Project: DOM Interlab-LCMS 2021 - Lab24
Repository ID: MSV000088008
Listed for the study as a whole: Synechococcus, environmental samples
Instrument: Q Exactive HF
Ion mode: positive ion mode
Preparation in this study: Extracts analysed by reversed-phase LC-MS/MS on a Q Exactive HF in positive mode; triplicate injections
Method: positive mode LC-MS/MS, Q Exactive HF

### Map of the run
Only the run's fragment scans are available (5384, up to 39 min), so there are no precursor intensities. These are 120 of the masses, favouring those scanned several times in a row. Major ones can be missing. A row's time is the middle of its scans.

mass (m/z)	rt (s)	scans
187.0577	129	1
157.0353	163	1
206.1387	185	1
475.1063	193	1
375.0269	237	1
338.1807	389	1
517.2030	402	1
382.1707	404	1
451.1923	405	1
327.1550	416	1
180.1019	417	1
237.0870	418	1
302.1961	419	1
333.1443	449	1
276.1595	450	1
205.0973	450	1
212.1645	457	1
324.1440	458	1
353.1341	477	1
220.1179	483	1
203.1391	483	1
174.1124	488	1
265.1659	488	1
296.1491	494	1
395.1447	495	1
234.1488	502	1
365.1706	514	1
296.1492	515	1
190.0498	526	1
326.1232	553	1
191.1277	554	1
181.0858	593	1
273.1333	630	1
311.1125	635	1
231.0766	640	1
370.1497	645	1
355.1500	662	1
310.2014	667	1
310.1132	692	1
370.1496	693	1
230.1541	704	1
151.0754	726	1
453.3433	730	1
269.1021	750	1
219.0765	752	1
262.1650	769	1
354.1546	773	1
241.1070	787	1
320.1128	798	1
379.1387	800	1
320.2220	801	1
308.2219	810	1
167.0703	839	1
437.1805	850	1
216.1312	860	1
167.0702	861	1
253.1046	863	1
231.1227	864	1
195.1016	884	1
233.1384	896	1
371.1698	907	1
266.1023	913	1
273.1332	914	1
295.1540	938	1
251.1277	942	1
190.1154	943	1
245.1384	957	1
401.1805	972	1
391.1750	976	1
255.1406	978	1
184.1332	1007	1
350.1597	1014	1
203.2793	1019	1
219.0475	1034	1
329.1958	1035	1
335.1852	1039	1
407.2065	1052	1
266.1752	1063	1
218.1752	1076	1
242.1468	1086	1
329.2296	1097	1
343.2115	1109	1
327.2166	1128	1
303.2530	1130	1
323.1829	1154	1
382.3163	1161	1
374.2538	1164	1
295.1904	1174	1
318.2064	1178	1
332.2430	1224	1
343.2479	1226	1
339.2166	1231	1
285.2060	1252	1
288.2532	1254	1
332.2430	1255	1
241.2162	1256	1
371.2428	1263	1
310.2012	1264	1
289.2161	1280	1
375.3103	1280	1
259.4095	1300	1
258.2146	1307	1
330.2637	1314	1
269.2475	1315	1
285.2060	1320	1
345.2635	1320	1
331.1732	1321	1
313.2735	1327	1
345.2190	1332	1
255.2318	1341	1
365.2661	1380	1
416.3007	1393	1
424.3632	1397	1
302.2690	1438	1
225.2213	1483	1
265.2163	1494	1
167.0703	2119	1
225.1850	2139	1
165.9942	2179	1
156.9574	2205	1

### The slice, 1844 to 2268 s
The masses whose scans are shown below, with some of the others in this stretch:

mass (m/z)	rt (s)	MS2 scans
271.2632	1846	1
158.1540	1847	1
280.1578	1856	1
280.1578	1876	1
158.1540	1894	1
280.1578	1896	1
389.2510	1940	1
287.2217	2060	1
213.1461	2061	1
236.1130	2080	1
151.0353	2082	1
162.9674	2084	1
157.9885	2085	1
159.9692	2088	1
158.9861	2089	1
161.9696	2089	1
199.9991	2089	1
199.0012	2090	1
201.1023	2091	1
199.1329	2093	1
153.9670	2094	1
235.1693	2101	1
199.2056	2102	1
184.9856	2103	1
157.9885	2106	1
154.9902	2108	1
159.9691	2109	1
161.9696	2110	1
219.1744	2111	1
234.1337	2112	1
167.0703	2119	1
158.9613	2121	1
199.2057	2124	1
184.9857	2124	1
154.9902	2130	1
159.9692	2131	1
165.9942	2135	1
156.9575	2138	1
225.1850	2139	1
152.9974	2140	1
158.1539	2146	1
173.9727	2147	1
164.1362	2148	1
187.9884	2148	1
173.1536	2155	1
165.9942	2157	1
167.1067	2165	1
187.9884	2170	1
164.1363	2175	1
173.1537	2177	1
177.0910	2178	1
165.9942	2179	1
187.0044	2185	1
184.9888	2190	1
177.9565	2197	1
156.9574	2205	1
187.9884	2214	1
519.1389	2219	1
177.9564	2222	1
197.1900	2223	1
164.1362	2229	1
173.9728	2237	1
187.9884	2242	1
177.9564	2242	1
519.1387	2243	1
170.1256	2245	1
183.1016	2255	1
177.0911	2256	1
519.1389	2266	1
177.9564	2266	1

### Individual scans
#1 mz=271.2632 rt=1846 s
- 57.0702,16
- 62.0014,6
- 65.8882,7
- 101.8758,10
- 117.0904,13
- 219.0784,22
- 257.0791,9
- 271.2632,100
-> Likely formula C17H34O2 ([M+H]+, ion C17H35O2+).

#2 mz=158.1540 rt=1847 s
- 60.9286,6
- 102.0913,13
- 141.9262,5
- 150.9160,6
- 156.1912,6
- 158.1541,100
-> Likely formula C9H19NO ([M+H]+, ion C9H20NO+).

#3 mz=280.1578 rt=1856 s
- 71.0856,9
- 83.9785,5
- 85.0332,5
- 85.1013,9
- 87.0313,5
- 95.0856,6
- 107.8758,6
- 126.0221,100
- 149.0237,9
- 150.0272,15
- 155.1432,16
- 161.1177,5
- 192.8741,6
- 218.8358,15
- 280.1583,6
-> Likely formula C12H25NO4S ([M+H]+, ion C12H26NO4S+). Estimated probability 0.92. Class: Fatty Acyls.
Peaks:
- 280.1583 = C12H26NO4S+ (precursor)
- 161.1177 = C8H17O3+
- 155.1432 = C10H19O+
- 126.0221 = C2H8NO3S+
- 95.0856 = C7H11+
- 85.1013 = C6H13+
- 71.0856 = C5H11+

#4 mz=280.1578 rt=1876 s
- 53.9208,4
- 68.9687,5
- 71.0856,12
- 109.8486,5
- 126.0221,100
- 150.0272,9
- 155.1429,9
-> [M+H]+ of C12H25NO4S; probably Tau-C10:0, CCCCCCCCCC(=O)NCCS(=O)(=O)O or a near isomer. Estimated probability 0.71. Class: Fatty Acyls.
Peaks:
- 155.1429 = C10H19O+
- 126.0221 = C2H8NO3S+
- 71.0856 = C5H11+
Possible structures for C12H25NO4S [M+H]+ (probability):
- Tau-C10:0, CCCCCCCCCC(=O)NCCS(=O)(=O)O, p=0.25
- other, p=0.75

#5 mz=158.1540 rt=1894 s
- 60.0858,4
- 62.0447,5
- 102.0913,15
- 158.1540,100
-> Likely formula C9H19NO ([M+H]+, ion C9H20NO+). Estimated probability 0.90.
Peaks:
- 158.1540 = C9H20NO+ (precursor)
- 102.0913 = C5H12NO+ (loss of C4H8)

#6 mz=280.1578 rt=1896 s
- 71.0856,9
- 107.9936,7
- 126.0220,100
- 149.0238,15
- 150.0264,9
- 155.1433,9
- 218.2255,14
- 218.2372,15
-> [M+H]+ of C12H25NO4S; probably Tau-C10:0, CCCCCCCCCC(=O)NCCS(=O)(=O)O or a near isomer. Estimated probability 0.70.
Peaks:
- 155.1433 = C10H19O+
- 126.0220 = C2H8NO3S+
- 71.0856 = C5H11+
Possible structures for C12H25NO4S [M+H]+ (probability):
- Tau-C10:0, CCCCCCCCCC(=O)NCCS(=O)(=O)O, p=0.25
- other, p=0.75

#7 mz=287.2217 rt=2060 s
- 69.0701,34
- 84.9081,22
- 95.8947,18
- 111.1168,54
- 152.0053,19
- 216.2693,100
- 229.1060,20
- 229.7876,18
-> Tentative composition C16H31O4+.

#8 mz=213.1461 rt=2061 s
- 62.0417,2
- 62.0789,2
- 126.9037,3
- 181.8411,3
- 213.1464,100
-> Ion formula C10H22NaO3+; adduct and structure open. Another ion of the same compound would help confirm this.

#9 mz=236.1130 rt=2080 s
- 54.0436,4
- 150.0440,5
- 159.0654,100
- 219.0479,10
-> Ion formula C9H18NO6+; adduct and structure open. Estimated probability 0.99.
Peaks:
- 159.0654 = C7H11O4+ (loss of C2H7NO2)
Possible structures for C9H14O6 [M+NH4]+ (probability):
- triacetin, CC(=O)OCC(COC(C)=O)OC(C)=O, p=0.32
- other, p=0.68

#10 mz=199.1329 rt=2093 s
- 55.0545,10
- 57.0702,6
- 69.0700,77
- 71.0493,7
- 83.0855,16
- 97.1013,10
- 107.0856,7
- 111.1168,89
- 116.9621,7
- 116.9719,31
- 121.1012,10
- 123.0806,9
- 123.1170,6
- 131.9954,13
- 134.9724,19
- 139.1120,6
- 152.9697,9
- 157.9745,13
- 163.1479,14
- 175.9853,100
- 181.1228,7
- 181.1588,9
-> Ion formula C11H19O3+; adduct and structure open. Estimated probability 0.99.
Peaks:
- 181.1228 = C11H17O2+ (loss of H2O)
- 139.1120 = C9H15O+ (loss of C2H4O2)
- 123.1170 = C9H15+ (loss of C2H4O3)
- 123.0806 = C8H11O+ (loss of C3H8O2)
- 121.1012 = C9H13+ (loss of C2H6O3)
- 111.1168 = C8H15+ (loss of C3H4O3)
- 107.0856 = C8H11+ (loss of C3H8O3)
- 97.1013 = C7H13+
- 83.0855 = C6H11+
- 71.0493 = C4H7O+
- 69.0700 = C5H9+
- 57.0702 = C4H9+
- 55.0545 = C4H7+

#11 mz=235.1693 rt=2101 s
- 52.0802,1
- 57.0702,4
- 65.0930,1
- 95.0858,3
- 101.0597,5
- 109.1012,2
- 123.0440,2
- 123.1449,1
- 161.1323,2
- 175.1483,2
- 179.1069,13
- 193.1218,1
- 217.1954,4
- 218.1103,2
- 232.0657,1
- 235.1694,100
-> Likely formula C15H22O2 ([M+H]+, ion C15H23O2+). Estimated probability 0.98.
Peaks:
- 235.1694 = C15H23O2+ (precursor)
- 193.1218 = C12H17O2+ (loss of C3H6)
- 179.1069 = C11H15O2+ (loss of C4H8)
- 175.1483 = C13H19+ (loss of C2H4O2)
- 161.1323 = C12H17+ (loss of C3H6O2)
- 123.0440 = C7H7O2+
- 109.1012 = C8H13+
- 101.0597 = C5H9O2+
- 95.0858 = C7H11+
- 57.0702 = C4H9+
Possible structures for C15H22O2 [M+H]+ (probability):
- 3,5-Ditert-butyl-4-hydroxybenzaldehyde, CC(C)(C)c1cc(C=O)cc(C(C)(C)C)c1O, p=0.37
- 3,5-Di-tert-butylsalicylaldehyde, CC(C)(C)c1cc(C=O)c(O)c(C(C)(C)C)c1, p=0.07
- other, p=0.56

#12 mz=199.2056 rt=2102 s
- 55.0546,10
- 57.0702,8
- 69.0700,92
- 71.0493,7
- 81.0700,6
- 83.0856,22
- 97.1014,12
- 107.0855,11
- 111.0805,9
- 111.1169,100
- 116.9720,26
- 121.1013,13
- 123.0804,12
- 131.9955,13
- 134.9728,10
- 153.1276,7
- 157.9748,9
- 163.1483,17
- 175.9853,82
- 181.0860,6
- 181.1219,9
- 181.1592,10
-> Likely formula C13H26O ([M+H]+, ion C13H27O+). Estimated probability 0.94.
Peaks:
- 111.1169 = C8H15+ (loss of C5H12O)
- 97.1014 = C7H13+
- 83.0856 = C6H11+
- 81.0700 = C6H9+
- 71.0493 = C4H7O+
- 69.0700 = C5H9+
- 57.0702 = C4H9+
- 55.0546 = C4H7+

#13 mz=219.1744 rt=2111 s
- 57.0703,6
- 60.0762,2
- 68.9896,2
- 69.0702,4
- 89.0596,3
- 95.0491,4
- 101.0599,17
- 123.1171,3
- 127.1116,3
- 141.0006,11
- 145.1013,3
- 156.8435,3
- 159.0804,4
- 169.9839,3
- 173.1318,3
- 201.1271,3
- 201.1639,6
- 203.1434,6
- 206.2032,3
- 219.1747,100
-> Likely formula C15H22O ([M+H]+, ion C15H23O+).

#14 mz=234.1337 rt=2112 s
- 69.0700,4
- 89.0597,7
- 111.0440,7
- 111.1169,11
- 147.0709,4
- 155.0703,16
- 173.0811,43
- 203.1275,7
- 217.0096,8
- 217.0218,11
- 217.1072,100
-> [M+NH4]+ of C10H16O5: Lactone G (AA-DEG), O=C1CCCCC(=O)OCCOCCO1, or an isomer much like it. Estimated probability 0.91.
Peaks:
- 217.1072 = C10H17O5+ (loss of NH3)
- 173.0811 = C8H13O4+ (loss of C2H7NO)
- 155.0703 = C8H11O3+
- 111.1169 = C8H15+
- 111.0440 = C6H7O2+
- 89.0597 = C4H9O2+
- 69.0700 = C5H9+
Possible structures for C10H16O5 [M+NH4]+ (probability):
- Lactone G (AA-DEG), O=C1CCCCC(=O)OCCOCCO1, p=0.44
- other, p=0.56

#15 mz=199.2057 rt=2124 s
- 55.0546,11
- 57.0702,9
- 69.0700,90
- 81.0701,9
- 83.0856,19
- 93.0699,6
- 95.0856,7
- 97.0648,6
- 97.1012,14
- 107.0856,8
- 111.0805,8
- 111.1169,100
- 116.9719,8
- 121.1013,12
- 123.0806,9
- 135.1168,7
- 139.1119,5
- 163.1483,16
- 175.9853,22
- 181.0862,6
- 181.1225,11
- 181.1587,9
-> Likely formula C13H26O ([M+H]+, ion C13H27O+). Estimated probability 0.96.
Peaks:
- 111.1169 = C8H15+ (loss of C5H12O)
- 97.1012 = C7H13+
- 95.0856 = C7H11+
- 83.0856 = C6H11+
- 81.0701 = C6H9+
- 69.0700 = C5H9+
- 57.0702 = C4H9+
- 55.0546 = C4H7+

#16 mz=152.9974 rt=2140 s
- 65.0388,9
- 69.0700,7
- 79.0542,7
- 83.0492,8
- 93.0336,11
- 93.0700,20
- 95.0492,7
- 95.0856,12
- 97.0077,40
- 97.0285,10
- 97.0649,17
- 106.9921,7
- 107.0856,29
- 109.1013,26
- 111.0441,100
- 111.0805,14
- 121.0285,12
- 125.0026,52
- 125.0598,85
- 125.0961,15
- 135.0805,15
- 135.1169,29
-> Precursor loses CO to 125.0026.

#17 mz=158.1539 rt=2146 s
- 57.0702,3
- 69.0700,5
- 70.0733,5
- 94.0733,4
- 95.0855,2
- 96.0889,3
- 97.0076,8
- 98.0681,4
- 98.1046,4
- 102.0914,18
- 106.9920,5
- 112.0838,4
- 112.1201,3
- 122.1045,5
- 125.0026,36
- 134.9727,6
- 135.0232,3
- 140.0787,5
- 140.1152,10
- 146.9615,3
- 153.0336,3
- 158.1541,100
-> Tentative composition C9H20NO+.

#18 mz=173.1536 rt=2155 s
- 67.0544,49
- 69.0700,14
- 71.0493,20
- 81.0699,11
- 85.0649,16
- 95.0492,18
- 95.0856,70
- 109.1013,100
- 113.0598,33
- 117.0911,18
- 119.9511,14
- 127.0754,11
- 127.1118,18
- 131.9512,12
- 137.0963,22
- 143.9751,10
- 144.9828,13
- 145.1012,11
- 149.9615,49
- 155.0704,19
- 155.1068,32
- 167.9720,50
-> Likely formula C10H20O2 ([M+H]+, ion C10H21O2+). Estimated probability 0.95.
Peaks:
- 127.1118 = C8H15O+ (loss of C2H6O)
- 117.0911 = C6H13O2+ (loss of C4H8)
- 109.1013 = C8H13+
- 95.0856 = C7H11+
- 85.0649 = C5H9O+ (loss of C5H12O)
- 81.0699 = C6H9+
- 71.0493 = C4H7O+
- 69.0700 = C5H9+
- 67.0544 = C5H7+

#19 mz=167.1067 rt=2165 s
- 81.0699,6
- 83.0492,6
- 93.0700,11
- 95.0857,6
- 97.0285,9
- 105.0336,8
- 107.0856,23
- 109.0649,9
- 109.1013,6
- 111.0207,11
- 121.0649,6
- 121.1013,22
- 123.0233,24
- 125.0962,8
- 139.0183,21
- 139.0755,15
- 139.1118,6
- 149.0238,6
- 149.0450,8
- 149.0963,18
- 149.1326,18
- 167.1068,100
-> Ion formula C10H15O2+; adduct and structure open. Possibly formed in the source. Estimated probability 1.00.
Peaks:
- 167.1068 = C10H15O2+ (precursor)
- 149.0963 = C10H13O+ (loss of H2O)
- 139.1118 = C9H15O+ (loss of CO)
- 139.0755 = C8H11O2+ (loss of C2H4)
- 125.0962 = C8H13O+ (loss of C2H2O)
- 121.1013 = C9H13+ (loss of CH2O2)
- 121.0649 = C8H9O+ (loss of C2H6O)
- 109.1013 = C8H13+ (loss of C2H2O2)
- 109.0649 = C7H9O+ (loss of C3H6O)
- 107.0856 = C8H11+ (loss of C2H4O2)
- 105.0336 = C7H5O+
- 97.0285 = C5H5O2+ (loss of C5H10)
- 95.0857 = C7H11+ (loss of C3H4O2)
- 93.0700 = C7H9+ (loss of C3H6O2)
- 83.0492 = C5H7O+ (loss of C5H8O)
- 81.0699 = C6H9+ (loss of C4H6O2)

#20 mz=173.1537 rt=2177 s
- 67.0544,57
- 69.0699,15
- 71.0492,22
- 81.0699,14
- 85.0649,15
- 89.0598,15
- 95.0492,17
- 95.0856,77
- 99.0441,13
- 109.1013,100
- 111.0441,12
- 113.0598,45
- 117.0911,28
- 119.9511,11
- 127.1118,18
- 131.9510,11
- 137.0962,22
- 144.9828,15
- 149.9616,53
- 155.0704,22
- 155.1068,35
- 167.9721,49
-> Likely formula C10H20O2 ([M+H]+, ion C10H21O2+). Estimated probability 0.95.
Peaks:
- 127.1118 = C8H15O+ (loss of C2H6O)
- 117.0911 = C6H13O2+ (loss of C4H8)
- 109.1013 = C8H13+
- 95.0856 = C7H11+
- 85.0649 = C5H9O+ (loss of C5H12O)
- 81.0699 = C6H9+
- 71.0492 = C4H7O+
- 69.0699 = C5H9+
- 67.0544 = C5H7+

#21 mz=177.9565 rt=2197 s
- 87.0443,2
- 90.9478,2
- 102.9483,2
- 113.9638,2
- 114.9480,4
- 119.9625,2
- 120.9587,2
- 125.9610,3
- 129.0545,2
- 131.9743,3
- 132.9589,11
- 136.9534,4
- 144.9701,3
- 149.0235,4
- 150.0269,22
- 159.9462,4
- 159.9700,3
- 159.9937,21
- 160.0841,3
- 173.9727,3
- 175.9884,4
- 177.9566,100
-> Probably not a sample metabolite as such: iron adduct ion, FeC3H6O5+. Estimated probability 0.91.

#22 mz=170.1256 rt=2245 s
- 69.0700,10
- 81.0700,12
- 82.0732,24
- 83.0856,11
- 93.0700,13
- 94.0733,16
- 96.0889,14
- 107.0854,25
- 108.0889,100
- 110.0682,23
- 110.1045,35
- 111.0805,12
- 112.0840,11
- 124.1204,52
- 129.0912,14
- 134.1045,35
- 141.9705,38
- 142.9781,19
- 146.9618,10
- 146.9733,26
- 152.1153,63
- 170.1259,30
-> Ion formula C10H17O2+; adduct and structure open. The selected precursor is its M+1 isotope peak.

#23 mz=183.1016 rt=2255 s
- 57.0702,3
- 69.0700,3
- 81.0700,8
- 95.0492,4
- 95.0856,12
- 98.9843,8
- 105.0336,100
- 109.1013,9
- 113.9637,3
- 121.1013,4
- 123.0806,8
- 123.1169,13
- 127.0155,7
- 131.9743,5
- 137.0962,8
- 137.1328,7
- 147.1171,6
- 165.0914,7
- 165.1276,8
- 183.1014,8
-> Likely formula C10H14O3 ([M+H]+, ion C10H15O3+). Estimated probability 0.82.
Peaks:
- 183.1014 = C10H15O3+ (precursor)
- 165.0914 = C10H13O2+ (loss of H2O)
- 137.0962 = C9H13O+ (loss of CH2O2)
- 123.0806 = C8H11O+ (loss of C2H4O2)
- 109.1013 = C8H13+ (loss of C2H2O3)
- 105.0336 = C7H5O+
- 95.0856 = C7H11+ (loss of C3H4O3)
- 81.0700 = C6H9+

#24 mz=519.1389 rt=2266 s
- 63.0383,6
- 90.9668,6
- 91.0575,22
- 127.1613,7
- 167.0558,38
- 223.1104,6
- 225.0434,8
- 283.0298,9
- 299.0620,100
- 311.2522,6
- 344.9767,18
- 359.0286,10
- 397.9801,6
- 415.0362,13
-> Likely siloxane background ion. Estimated probability 0.95.

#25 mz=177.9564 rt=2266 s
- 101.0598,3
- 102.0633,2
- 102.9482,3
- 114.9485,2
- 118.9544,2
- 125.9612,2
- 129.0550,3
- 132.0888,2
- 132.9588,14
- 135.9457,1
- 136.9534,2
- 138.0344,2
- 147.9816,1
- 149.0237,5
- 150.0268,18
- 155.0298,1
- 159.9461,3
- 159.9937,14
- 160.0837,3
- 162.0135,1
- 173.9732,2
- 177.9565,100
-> Probably not a sample metabolite as such: iron adduct ion, FeC3H6O5+. Estimated probability 0.91.

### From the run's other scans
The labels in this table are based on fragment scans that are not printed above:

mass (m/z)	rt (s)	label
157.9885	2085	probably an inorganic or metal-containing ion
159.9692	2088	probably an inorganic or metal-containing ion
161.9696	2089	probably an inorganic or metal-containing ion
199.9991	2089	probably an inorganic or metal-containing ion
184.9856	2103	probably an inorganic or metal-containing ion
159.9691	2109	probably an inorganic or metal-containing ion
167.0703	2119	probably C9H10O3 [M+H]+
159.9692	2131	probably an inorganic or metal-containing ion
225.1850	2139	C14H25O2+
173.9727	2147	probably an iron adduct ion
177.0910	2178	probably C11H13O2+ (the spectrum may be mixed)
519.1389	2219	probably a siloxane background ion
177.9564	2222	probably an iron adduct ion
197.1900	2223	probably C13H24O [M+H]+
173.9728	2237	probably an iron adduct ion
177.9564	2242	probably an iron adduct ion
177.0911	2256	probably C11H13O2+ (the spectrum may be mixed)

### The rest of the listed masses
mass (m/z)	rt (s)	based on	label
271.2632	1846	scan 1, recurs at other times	probably C17H34O2 [M+H]+ (perhaps background, or a peak's tail)
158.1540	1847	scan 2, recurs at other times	probably C9H19NO [M+H]+ (perhaps background, or a peak's tail)
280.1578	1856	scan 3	probably C12H25NO4S [M+H]+
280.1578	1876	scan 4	likely Tau-C10:0 or an isomer, C12H25NO4S [M+H]+
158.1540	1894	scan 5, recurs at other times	probably C9H19NO [M+H]+ (perhaps background, or a peak's tail)
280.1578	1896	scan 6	likely Tau-C10:0 or an isomer, C12H25NO4S [M+H]+
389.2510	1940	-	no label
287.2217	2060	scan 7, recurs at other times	tentatively C16H31O4+ (perhaps background, or a peak's tail)
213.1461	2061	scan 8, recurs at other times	probably C10H22NaO3+ (perhaps background, or a peak's tail)
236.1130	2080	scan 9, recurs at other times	C9H18NO6+ (perhaps background, or a peak's tail)
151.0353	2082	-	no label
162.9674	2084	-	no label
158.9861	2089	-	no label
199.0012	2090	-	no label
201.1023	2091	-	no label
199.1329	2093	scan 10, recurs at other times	C11H19O3+ (perhaps background, or a peak's tail)
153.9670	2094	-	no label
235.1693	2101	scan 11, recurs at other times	probably C15H22O2 [M+H]+ (perhaps background, or a peak's tail)
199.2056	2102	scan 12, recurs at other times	probably C13H26O [M+H]+ (perhaps background, or a peak's tail)
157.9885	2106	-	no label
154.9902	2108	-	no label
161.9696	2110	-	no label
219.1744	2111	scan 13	probably C15H22O [M+H]+
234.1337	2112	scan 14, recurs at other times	Lactone G (AA-DEG) or an isomer, C10H16O5 [M+NH4]+, usually a lab contaminant (perhaps background, or a peak's tail)
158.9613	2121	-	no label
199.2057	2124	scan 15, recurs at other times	probably C13H26O [M+H]+ (perhaps background, or a peak's tail)
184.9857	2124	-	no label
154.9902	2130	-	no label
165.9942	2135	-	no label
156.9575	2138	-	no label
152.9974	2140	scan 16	no label
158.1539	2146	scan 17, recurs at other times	tentatively C9H20NO+ (perhaps background, or a peak's tail)
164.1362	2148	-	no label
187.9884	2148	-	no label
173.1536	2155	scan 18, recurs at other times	probably C10H20O2 [M+H]+ (perhaps background, or a peak's tail)
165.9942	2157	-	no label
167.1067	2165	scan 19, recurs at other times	C10H15O2+ (perhaps background, or a peak's tail)
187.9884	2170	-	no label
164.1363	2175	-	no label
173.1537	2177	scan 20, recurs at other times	probably C10H20O2 [M+H]+ (perhaps background, or a peak's tail)
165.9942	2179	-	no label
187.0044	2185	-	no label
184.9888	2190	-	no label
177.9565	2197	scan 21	probably an iron adduct ion
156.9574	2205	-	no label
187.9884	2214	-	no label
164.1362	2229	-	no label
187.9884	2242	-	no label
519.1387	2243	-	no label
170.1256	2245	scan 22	perhaps an isotope peak of C10H17O2+
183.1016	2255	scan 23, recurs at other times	probably C10H14O3 [M+H]+ (perhaps background, or a peak's tail)
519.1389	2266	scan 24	probably a siloxane background ion
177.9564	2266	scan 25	probably an iron adduct ion